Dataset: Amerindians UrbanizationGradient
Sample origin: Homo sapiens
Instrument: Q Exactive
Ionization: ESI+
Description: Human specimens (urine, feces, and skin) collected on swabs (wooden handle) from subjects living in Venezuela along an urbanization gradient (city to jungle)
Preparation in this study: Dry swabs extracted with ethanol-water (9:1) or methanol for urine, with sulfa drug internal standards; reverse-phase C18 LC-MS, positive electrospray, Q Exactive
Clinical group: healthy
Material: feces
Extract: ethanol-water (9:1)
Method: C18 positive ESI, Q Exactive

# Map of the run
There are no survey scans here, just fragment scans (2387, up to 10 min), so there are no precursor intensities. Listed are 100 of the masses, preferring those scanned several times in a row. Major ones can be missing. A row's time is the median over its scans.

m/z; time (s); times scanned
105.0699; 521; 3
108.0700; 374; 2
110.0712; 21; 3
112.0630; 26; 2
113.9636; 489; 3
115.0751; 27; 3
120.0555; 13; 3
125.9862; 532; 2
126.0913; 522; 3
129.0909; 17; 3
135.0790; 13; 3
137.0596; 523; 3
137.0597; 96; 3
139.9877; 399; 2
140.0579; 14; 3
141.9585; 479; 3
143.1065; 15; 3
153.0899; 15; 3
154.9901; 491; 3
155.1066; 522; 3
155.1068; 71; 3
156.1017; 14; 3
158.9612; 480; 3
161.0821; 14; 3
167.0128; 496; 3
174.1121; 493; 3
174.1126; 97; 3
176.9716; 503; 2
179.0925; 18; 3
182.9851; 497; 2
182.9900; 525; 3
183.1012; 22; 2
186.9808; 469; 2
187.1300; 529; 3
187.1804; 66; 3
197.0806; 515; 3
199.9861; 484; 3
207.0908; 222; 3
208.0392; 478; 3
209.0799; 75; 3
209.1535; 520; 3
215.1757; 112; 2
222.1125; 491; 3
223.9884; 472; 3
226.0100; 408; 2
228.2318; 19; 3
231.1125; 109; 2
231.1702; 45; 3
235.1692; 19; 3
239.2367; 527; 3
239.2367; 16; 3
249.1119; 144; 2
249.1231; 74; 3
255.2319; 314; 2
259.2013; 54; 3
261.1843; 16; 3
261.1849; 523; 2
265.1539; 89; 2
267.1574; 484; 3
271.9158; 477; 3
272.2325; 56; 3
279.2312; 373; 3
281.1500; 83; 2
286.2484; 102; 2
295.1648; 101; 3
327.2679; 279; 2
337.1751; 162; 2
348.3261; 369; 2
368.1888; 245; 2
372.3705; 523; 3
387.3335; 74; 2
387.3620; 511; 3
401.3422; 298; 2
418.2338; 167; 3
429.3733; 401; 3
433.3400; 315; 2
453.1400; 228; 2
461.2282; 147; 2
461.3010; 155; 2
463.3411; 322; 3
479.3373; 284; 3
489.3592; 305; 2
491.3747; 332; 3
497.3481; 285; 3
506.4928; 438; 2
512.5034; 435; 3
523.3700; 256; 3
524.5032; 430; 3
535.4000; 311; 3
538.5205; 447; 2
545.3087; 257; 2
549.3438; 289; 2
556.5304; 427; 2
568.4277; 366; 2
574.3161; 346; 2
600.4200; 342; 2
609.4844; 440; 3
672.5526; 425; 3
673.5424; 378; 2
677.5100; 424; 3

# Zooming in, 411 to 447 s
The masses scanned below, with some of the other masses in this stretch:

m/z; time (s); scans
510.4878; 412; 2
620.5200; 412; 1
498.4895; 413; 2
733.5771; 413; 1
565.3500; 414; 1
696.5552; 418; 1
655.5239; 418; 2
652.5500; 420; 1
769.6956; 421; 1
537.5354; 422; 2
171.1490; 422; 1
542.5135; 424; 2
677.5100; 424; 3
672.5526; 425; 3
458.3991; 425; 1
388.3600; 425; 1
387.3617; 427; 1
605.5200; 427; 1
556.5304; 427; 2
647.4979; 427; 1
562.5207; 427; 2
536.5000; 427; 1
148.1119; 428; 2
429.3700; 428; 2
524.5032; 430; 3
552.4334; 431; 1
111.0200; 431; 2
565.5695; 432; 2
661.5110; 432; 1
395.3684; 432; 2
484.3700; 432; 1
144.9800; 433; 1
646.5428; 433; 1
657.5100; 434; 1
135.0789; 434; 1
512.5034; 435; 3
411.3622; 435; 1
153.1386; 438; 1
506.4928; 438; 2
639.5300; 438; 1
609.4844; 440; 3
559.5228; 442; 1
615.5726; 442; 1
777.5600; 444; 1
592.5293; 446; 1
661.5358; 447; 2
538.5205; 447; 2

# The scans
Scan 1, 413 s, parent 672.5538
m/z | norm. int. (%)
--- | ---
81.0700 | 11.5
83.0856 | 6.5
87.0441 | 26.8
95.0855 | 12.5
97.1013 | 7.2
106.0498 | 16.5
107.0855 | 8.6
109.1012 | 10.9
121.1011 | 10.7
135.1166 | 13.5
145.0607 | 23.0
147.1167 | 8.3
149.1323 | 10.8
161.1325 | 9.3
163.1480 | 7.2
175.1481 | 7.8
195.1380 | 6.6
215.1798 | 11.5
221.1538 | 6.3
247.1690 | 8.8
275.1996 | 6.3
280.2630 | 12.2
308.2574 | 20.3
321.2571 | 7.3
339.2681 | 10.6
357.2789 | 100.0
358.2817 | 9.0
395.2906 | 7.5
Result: C37H74N3O7+; most likely C37H70N2O7 as [M+NH4]+. No structure assigned. A better scan would help confirm this.
Annotated peaks: 81.0700 C6H9+ | 83.0856 C6H11+ | 87.0441 C4H7O2+ | 95.0855 C7H11+ | 97.1013 C7H13+ | 106.0498 C3H8NO3+ | 107.0855 C8H11+ | 109.1012 C8H13+ | 135.1166 C10H15+ | 145.0607 C5H9N2O3+ | 147.1167 C11H15+ | 149.1323 C11H17+ | 161.1325 C12H17+ | 163.1480 C12H19+ | 175.1481 C13H19+ | 195.1380 C12H19O2+ | 215.1798 C16H23+ | 221.1538 C14H21O2+ | 247.1690 C16H23O2+ | 275.1996 C18H27O2+ | 280.2630 C18H34NO+ | 308.2574 C19H34NO2+ | 321.2571 C24H33+ | 339.2681 C24H35O+ | 357.2789 C24H37O2+
Possible structures for C37H70N2O7 [M+NH4]+ (probability): CC(C)CCCCCCCCCCCC(=O)OC(CCCCCCCCCCCC(C)C)CC(=O)NCC(=O)NC(CO)C(=O)O, p=22% | something else, p=78%

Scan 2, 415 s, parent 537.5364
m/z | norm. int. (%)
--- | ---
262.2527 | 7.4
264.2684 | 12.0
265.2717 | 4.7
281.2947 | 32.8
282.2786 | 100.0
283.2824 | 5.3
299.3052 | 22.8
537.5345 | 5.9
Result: [M+H]+ of C34H68N2O2; probably N-[2-(hexadecanoylamino)ethyl]hexadecanamide, CCCCCCCCCCCCCCCC(=O)NCCNC(=O)CCCCCCCCCCCCCCC or a near isomer.
Annotated peaks: 262.2527 C18H32N+ | 264.2684 C18H34N+ | 281.2947 C18H37N2+ | 282.2786 C18H36NO+ | 299.3052 C18H39N2O+ | 537.5345 C34H69N2O2+ precursor

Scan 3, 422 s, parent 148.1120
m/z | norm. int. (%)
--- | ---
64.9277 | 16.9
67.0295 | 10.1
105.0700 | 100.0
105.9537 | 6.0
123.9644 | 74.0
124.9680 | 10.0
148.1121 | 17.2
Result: Ion formula C10H14N+; adduct and structure open. A better scan would help confirm this.

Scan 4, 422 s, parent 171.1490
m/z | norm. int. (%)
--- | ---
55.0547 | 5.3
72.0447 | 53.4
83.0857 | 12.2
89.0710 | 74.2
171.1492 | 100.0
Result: C9H19N2O+; most likely C9H18N2O as [M+H]+. No structure assigned.
Annotated peaks: 55.0547 C4H7+ | 72.0447 C3H6NO+ (C6H13N lost) | 83.0857 C6H11+ (C3H8N2O lost) | 89.0710 C3H9N2O+ (C6H10 lost) | 171.1492 C9H19N2O+ precursor
Possible structures for C9H18N2O [M+H]+ (probability): 3-Cyclohexyl-1,1-dimethylurea, CN(C)C(=O)NC1CCCCC1, p=28% | something else, p=72%

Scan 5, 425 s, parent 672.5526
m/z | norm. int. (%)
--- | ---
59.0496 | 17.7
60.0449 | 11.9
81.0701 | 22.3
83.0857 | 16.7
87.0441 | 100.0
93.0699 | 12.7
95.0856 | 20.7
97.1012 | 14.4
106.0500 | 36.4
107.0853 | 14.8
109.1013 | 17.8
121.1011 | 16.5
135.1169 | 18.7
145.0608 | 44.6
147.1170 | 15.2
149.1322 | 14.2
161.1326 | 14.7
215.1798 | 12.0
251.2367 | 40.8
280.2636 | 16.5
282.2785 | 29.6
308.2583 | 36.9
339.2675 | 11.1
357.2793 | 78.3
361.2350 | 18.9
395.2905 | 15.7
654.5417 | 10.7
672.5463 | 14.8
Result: C37H74N3O7+; most likely C37H70N2O7 as [M+NH4]+. No structure assigned. A better scan would help confirm this.
Annotated peaks: 59.0496 C3H7O+ | 60.0449 C2H6NO+ | 81.0701 C6H9+ | 83.0857 C6H11+ | 87.0441 C4H7O2+ | 93.0699 C7H9+ | 95.0856 C7H11+ | 97.1012 C7H13+ | 106.0500 C3H8NO3+ | 107.0853 C8H11+ | 109.1013 C8H13+ | 135.1169 C10H15+ | 145.0608 C5H9N2O3+ | 147.1170 C11H15+ | 149.1322 C11H17+ | 161.1326 C12H17+ | 215.1798 C16H23+ | 251.2367 C17H31O+ | 280.2636 C18H34NO+ | 282.2785 C18H36NO+ | 308.2583 C19H34NO2+ | 339.2675 C24H35O+ | 357.2793 C24H37O2+ | 361.2350 C17H33N2O6+ | 654.5417 C37H72N3O6+ (H2O lost) | 672.5463 C37H74N3O7+ precursor
Possible structures for C37H70N2O7 [M+NH4]+ (probability): CC(C)CCCCCCCCCCCC(=O)OC(CCCCCCCCCCCC(C)C)CC(=O)NCC(=O)NC(CO)C(=O)O, p=22% | something else, p=78%

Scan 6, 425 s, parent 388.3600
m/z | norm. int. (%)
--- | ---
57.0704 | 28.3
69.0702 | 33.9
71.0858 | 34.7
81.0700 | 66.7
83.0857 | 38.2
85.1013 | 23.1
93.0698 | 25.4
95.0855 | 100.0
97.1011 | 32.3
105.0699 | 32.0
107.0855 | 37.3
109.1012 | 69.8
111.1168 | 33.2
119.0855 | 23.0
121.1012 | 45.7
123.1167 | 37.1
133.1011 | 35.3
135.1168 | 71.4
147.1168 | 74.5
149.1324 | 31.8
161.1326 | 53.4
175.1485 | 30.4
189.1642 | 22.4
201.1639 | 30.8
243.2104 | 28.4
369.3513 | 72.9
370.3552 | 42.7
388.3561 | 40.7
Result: Ion formula probably C26H46NO+.
Annotated peaks: 57.0704 C4H9+ | 69.0702 C5H9+ | 71.0858 C5H11+ | 81.0700 C6H9+ | 83.0857 C6H11+ | 85.1013 C6H13+ | 93.0698 C7H9+ | 95.0855 C7H11+ | 97.1011 C7H13+ | 105.0699 C8H9+ | 107.0855 C8H11+ | 109.1012 C8H13+ | 111.1168 C8H15+ | 119.0855 C9H11+ | 123.1167 C9H15+ | 133.1011 C10H13+ | 135.1168 C10H15+ | 147.1168 C11H15+ | 149.1324 C11H17+ | 161.1326 C12H17+ | 175.1485 C13H19+ | 189.1642 C14H21+ | 201.1639 C15H21+ | 243.2104 C18H27+ | 388.3561 C26H46NO+ precursor

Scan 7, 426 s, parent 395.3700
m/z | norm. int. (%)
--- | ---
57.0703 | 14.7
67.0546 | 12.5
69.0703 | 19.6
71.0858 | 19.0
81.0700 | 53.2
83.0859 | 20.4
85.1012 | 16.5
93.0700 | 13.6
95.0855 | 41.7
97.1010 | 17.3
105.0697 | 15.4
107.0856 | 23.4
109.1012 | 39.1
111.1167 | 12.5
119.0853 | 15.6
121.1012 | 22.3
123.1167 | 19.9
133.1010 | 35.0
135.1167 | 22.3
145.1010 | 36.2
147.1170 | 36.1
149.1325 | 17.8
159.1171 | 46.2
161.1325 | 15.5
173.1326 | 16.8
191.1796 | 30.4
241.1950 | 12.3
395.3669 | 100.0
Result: C29H47+; most likely C29H50O2 as [M+H-2H2O]+. No structure assigned. Class: Steroids and steroid derivatives.
Annotated peaks: 57.0703 C4H9+ | 67.0546 C5H7+ | 69.0703 C5H9+ | 71.0858 C5H11+ | 81.0700 C6H9+ | 83.0859 C6H11+ | 85.1012 C6H13+ | 93.0700 C7H9+ | 95.0855 C7H11+ | 97.1010 C7H13+ | 105.0697 C8H9+ | 107.0856 C8H11+ | 109.1012 C8H13+ | 111.1167 C8H15+ | 119.0853 C9H11+ | 123.1167 C9H15+ | 133.1010 C10H13+ | 135.1167 C10H15+ | 145.1010 C11H13+ | 147.1170 C11H15+ | 149.1325 C11H17+ | 159.1171 C12H15+ | 161.1325 C12H17+ | 173.1326 C13H17+ | 191.1796 C14H23+ | 241.1950 C18H25+ | 395.3669 C29H47+ precursor

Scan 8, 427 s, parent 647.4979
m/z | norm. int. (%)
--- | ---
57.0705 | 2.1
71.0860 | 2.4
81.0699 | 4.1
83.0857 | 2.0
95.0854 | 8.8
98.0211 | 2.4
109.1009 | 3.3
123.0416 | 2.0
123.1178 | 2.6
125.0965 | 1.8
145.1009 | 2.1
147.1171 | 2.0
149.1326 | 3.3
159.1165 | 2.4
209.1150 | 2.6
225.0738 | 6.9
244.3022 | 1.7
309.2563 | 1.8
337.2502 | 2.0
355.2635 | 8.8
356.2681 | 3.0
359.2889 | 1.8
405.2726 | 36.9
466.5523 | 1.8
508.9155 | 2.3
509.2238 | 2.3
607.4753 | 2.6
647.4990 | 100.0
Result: Small ions: 159.1165 C12H15+, 149.1326 C11H17+, 147.1171 C11H15+, 145.1009 C11H13+, 123.1178 C9H15+, 109.1009 C8H13+, 95.0854 C7H11+, 83.0857 C6H11+, 81.0699 C6H9+, 71.0860 C5H11+, 57.0705 C4H9+. No confident formula. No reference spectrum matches.

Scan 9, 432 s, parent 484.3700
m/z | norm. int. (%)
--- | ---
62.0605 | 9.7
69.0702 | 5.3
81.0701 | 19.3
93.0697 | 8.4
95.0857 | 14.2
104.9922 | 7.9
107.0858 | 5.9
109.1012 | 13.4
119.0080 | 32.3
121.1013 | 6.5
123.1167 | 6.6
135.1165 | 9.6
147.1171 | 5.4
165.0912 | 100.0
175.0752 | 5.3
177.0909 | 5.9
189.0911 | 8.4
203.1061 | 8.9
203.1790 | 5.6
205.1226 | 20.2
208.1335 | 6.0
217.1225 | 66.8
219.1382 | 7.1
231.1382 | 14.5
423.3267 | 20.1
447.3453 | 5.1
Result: Small ions: 147.1171 C11H15+, 135.1165 C10H15+, 123.1167 C9H15+, 109.1012 C8H13+, 107.0858 C8H11+, 95.0857 C7H11+, 93.0697 C7H9+, 81.0701 C6H9+, 69.0702 C5H9+, 62.0605 C2H8NO+. No confident formula. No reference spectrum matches.

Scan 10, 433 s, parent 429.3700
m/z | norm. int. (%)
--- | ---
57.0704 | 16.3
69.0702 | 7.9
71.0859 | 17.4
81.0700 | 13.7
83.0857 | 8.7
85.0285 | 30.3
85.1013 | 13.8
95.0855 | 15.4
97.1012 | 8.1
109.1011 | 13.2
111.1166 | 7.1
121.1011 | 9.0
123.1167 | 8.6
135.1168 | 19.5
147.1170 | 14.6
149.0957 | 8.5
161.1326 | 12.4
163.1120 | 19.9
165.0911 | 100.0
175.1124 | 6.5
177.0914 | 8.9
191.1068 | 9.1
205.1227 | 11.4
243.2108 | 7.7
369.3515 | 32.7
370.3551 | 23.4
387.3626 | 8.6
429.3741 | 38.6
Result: Ion formula probably C29H49O2+. A better scan would help confirm this.
Annotated peaks: 57.0704 C4H9+ | 69.0702 C5H9+ | 71.0859 C5H11+ | 81.0700 C6H9+ | 83.0857 C6H11+ | 85.0285 C4H5O2+ | 85.1013 C6H13+ | 95.0855 C7H11+ | 97.1012 C7H13+ | 109.1011 C8H13+ | 111.1166 C8H15+ | 123.1167 C9H15+ | 135.1168 C10H15+ | 147.1170 C11H15+ | 149.0957 C10H13O+ | 161.1326 C12H17+ | 163.1120 C11H15O+ | 165.0911 C10H13O2+ | 175.1124 C12H15O+ | 177.0914 C11H13O2+ | 191.1068 C12H15O2+ | 205.1227 C13H17O2+ | 243.2108 C18H27+ | 369.3515 C27H45+ (C2H4O2 lost) | 387.3626 C27H47O+ (C2H2O lost) | 429.3741 C29H49O2+ precursor
Possible structures for C29H48O2 [M+H]+ (probability): Cc1c(C)c2c(c(C)c1O)CCC(C)(C=CCC(C)CCCC(C)CCCC(C)C)O2, p=21% | something else, p=79%

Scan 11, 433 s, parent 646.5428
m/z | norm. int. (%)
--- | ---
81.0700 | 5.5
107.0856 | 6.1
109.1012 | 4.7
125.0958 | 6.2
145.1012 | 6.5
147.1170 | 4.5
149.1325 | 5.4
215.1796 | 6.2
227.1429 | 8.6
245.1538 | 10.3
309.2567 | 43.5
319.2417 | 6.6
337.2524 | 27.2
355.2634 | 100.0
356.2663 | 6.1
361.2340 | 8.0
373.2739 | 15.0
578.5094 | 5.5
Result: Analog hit: *OC1CCC2(C)C(CCC3C2CC(=O)C2(C)C(C(C)CCC(=O)O)CCC32)C1 with * = one 18:1 acyl chain | [M+NH4]+ | delta -26.0157 | -C2H2. 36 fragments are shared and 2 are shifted. Formula C40H68O5, [M+NH4]+. Suggests C2H2 fewer. The link is tentative.
Annotated peaks: 81.0700 C6H9+ | 107.0856 C8H11+ | 109.1012 C8H13+ | 125.0958 C8H13O+ | 145.1012 C11H13+ | 147.1170 C11H15+ | 149.1325 C11H17+ | 215.1796 C16H23+ | 227.1429 C16H19O+ | 245.1538 C16H21O2+ | 309.2567 C23H33+ | 319.2417 C24H31+ | 337.2524 C24H33O+ | 355.2634 C24H35O2+ | 373.2739 C24H37O3+

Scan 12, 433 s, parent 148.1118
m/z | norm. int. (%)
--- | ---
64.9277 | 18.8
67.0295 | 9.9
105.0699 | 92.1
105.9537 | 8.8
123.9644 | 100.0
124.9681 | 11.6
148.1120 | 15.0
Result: Ion formula C10H14N+; adduct and structure open. A better scan would help confirm this. Much of the strong signal is not assigned to this ion.

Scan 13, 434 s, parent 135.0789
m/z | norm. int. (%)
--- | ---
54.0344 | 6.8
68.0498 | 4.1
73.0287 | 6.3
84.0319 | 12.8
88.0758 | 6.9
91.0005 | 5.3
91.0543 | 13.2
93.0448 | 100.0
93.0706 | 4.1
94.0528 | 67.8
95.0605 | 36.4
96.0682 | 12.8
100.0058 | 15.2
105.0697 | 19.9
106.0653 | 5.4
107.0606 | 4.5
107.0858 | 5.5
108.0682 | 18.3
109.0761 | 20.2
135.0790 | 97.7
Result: Losses from the precursor: HCN to 108.0682. Small ions: 107.0858 C8H11+, 106.0653 C7H8N+, 105.0697 C8H9+, 95.0605 C5H7N2+, 93.0448 C5H5N2+, 91.0543 C7H7+. No confident formula. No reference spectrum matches.

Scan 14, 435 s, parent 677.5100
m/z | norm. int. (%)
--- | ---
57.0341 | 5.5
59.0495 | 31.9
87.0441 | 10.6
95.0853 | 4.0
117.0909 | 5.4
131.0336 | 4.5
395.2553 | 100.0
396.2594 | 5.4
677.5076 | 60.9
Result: This mass peaks at the same time as that of scan 1, and together they fit one molecule, C37H70N2O7, as [M+NH4]+ there and [M+Na]+ here. That would make the ion C37H70N2NaO7+.
Annotated peaks: 57.0341 C3H5O+ | 59.0495 C3H7O+ | 87.0441 C4H7O2+ | 95.0853 C7H11+ | 117.0909 C6H13O2+ | 131.0336 C5H7O4+ | 395.2553 C21H35N2O5+ | 677.5076 C37H70N2NaO7+ precursor

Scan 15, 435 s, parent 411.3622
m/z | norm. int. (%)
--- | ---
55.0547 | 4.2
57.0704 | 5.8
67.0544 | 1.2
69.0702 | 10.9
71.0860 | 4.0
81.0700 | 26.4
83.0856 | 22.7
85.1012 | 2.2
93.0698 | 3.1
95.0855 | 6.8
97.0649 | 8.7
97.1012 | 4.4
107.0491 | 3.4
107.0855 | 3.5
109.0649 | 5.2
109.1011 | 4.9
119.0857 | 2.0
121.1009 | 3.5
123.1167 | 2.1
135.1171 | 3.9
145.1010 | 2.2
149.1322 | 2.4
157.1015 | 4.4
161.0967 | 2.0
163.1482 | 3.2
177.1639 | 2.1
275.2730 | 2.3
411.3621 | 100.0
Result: Tentatively Stigmasta-4,22-dien-3-one, CCC(C=CC(C)C1CCC2C3CCC4=CC(=O)CCC4(C)C3CCC12C)C(C)C (C29H46O, [M+H]+).
Annotated peaks: 55.0547 C4H7+ | 57.0704 C4H9+ | 67.0544 C5H7+ | 69.0702 C5H9+ | 71.0860 C5H11+ | 81.0700 C6H9+ | 83.0856 C6H11+ | 85.1012 C6H13+ | 93.0698 C7H9+ | 95.0855 C7H11+ | 97.0649 C6H9O+ | 97.1012 C7H13+ | 107.0491 C7H7O+ | 107.0855 C8H11+ | 109.0649 C7H9O+ | 109.1011 C8H13+ | 119.0857 C9H11+ | 123.1167 C9H15+ | 135.1171 C10H15+ | 145.1010 C11H13+ | 149.1322 C11H17+ | 157.1015 C12H13+ | 161.0967 C11H13O+ | 163.1482 C12H19+ | 177.1639 C13H21+ | 275.2730 C20H35+ | 411.3621 C29H47O+ precursor
Possible structures for C29H46O [M+H]+ (probability): Stigmasta-4,22-dien-3-one, CCC(C=CC(C)C1CCC2C3CCC4=CC(=O)CCC4(C)C3CCC12C)C(C)C, p=54% | something else, p=46%

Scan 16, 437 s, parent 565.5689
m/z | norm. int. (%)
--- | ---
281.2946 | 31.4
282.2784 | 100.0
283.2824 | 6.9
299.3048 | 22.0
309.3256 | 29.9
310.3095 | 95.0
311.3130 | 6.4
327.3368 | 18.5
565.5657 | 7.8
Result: [M+H]+ of C36H72N2O2; probably N-[2-(hexadecanoylamino)ethyl]octadecanamide, CCCCCCCCCCCCCCCCCC(=O)NCCNC(=O)CCCCCCCCCCCCCCC or a near isomer.
Annotated peaks: 281.2946 C18H37N2+ | 282.2784 C18H36NO+ | 299.3048 C18H39N2O+ | 309.3256 C20H41N2+ | 310.3095 C20H40NO+ | 327.3368 C20H43N2O+ | 565.5657 C36H73N2O2+ precursor

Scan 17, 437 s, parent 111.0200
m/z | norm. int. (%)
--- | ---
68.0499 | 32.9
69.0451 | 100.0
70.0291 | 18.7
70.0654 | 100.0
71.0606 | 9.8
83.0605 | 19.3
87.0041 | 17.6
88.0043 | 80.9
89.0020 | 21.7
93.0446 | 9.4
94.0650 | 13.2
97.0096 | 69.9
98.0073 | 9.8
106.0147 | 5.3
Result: No confident formula. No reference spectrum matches.

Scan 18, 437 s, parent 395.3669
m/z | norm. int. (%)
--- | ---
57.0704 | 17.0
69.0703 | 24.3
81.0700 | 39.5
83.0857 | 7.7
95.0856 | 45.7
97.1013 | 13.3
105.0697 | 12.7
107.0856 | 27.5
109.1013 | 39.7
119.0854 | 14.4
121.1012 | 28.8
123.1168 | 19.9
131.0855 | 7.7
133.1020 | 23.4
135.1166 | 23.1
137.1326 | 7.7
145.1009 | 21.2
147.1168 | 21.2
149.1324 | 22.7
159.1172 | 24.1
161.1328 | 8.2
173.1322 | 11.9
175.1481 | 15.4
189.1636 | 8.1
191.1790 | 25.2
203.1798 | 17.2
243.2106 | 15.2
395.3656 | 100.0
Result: Small ions: 173.1322 C13H17+, 161.1328 C12H17+, 159.1172 C12H15+, 149.1324 C11H17+, 147.1168 C11H15+, 145.1009 C11H13+, 137.1326 C10H17+, 135.1166 C10H15+, 133.1020 C10H13+, 131.0855 C10H11+, 123.1168 C9H15+, 119.0854 C9H11+, 109.1013 C8H13+, 107.0856 C8H11+, 105.0697 C8H9+, 97.1013 C7H13+, 95.0856 C7H11+, 83.0857 C6H11+, 81.0700 C6H9+, 69.0703 C5H9+, 57.0704 C4H9+. No confident formula. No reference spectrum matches.

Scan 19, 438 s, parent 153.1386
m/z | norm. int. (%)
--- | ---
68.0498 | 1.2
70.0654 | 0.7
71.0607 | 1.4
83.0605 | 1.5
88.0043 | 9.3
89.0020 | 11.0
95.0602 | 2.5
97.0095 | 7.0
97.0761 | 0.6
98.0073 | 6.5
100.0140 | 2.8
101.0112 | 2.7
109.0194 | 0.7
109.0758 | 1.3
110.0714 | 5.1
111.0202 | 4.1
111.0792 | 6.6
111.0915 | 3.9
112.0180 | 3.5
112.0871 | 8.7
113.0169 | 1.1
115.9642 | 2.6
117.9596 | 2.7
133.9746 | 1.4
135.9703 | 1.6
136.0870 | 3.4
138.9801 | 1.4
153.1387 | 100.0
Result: Ion formula C9H17N2+; adduct and structure open. Another ion of the same compound would help confirm this.

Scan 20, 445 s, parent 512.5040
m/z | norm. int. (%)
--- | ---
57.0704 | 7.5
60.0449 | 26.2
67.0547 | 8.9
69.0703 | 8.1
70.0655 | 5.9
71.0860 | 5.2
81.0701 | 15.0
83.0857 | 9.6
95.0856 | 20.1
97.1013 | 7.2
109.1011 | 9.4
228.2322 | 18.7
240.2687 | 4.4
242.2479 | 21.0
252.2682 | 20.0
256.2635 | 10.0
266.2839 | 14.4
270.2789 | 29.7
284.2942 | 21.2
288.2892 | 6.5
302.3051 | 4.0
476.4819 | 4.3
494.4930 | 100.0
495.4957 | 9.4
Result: Probably Cer 32:0;O2, C32H65NO3, as [M+H]+.
Annotated peaks: 57.0704 C4H9+ | 60.0449 C2H6NO+ | 67.0547 C5H7+ | 69.0703 C5H9+ | 70.0655 C4H8N+ | 71.0860 C5H11+ | 81.0701 C6H9+ | 83.0857 C6H11+ | 95.0856 C7H11+ | 97.1013 C7H13+ | 109.1011 C8H13+ | 228.2322 C14H30NO+ | 240.2687 C16H34N+ | 242.2479 C15H32NO+ | 252.2682 C17H34N+ | 256.2635 C16H34NO+ | 266.2839 C18H36N+ | 270.2789 C17H36NO+ | 284.2942 C18H38NO+ | 288.2892 C17H38NO2+ | 302.3051 C18H40NO2+ | 476.4819 C32H62NO+ (2 H2O lost) | 494.4930 C32H64NO2+ (H2O lost)

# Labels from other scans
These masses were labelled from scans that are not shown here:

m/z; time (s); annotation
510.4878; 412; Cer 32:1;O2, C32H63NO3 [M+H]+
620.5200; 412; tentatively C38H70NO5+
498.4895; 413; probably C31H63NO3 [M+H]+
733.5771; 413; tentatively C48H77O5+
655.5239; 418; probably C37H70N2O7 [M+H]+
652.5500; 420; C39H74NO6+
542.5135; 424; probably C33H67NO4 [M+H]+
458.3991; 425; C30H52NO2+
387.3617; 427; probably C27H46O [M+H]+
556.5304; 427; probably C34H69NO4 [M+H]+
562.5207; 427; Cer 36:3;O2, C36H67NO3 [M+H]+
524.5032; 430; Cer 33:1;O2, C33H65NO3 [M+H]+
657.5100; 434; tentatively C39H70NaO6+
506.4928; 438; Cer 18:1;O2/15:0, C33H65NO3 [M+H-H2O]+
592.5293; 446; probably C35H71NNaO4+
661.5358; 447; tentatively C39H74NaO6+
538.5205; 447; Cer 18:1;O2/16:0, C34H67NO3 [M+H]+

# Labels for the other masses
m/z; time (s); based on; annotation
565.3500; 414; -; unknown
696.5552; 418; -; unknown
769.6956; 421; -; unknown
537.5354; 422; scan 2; likely N-[2-(hexadecanoylamino)ethyl]hexadecanamide or an isomer, C34H68N2O2 [M+H]+, usually a lab contaminant
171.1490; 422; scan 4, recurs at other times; probably C9H18N2O [M+H]+ (perhaps background, or a peak's tail)
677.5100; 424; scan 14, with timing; probably [M+Na]+ of the molecule that gives 672.5526 (C37H70N2O7)
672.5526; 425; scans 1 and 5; probably C37H70N2O7 [M+NH4]+
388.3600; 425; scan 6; tentatively C26H46NO+
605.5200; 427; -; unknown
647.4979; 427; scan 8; unknown
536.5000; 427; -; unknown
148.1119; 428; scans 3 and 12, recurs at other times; probably C10H14N+ (perhaps background, or a peak's tail)
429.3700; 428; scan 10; tentatively C29H49O2+
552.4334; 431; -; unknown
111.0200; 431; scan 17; unknown
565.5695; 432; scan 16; likely N-[2-(hexadecanoylamino)ethyl]octadecanamide or an isomer, C36H72N2O2 [M+H]+, usually a lab contaminant
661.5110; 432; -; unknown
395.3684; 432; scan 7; probably C29H50O2 [M+H-2H2O]+
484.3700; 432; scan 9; unknown
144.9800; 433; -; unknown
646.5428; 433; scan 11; probably C40H68O5 [M+NH4]+
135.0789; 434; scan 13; unknown
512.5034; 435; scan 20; likely Cer 32:0;O2, C32H65NO3 [M+H]+
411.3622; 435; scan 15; tentatively Stigmasta-4,22-dien-3-one, C29H46O [M+H]+
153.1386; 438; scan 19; probably C9H17N2+
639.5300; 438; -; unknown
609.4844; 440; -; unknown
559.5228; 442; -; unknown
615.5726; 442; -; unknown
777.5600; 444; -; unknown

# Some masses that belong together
- At 425 s, 2 masses probably come from one molecule, C37H70N2O7: 672.5526 [M+NH4]+ and 677.5100 [M+Na]+.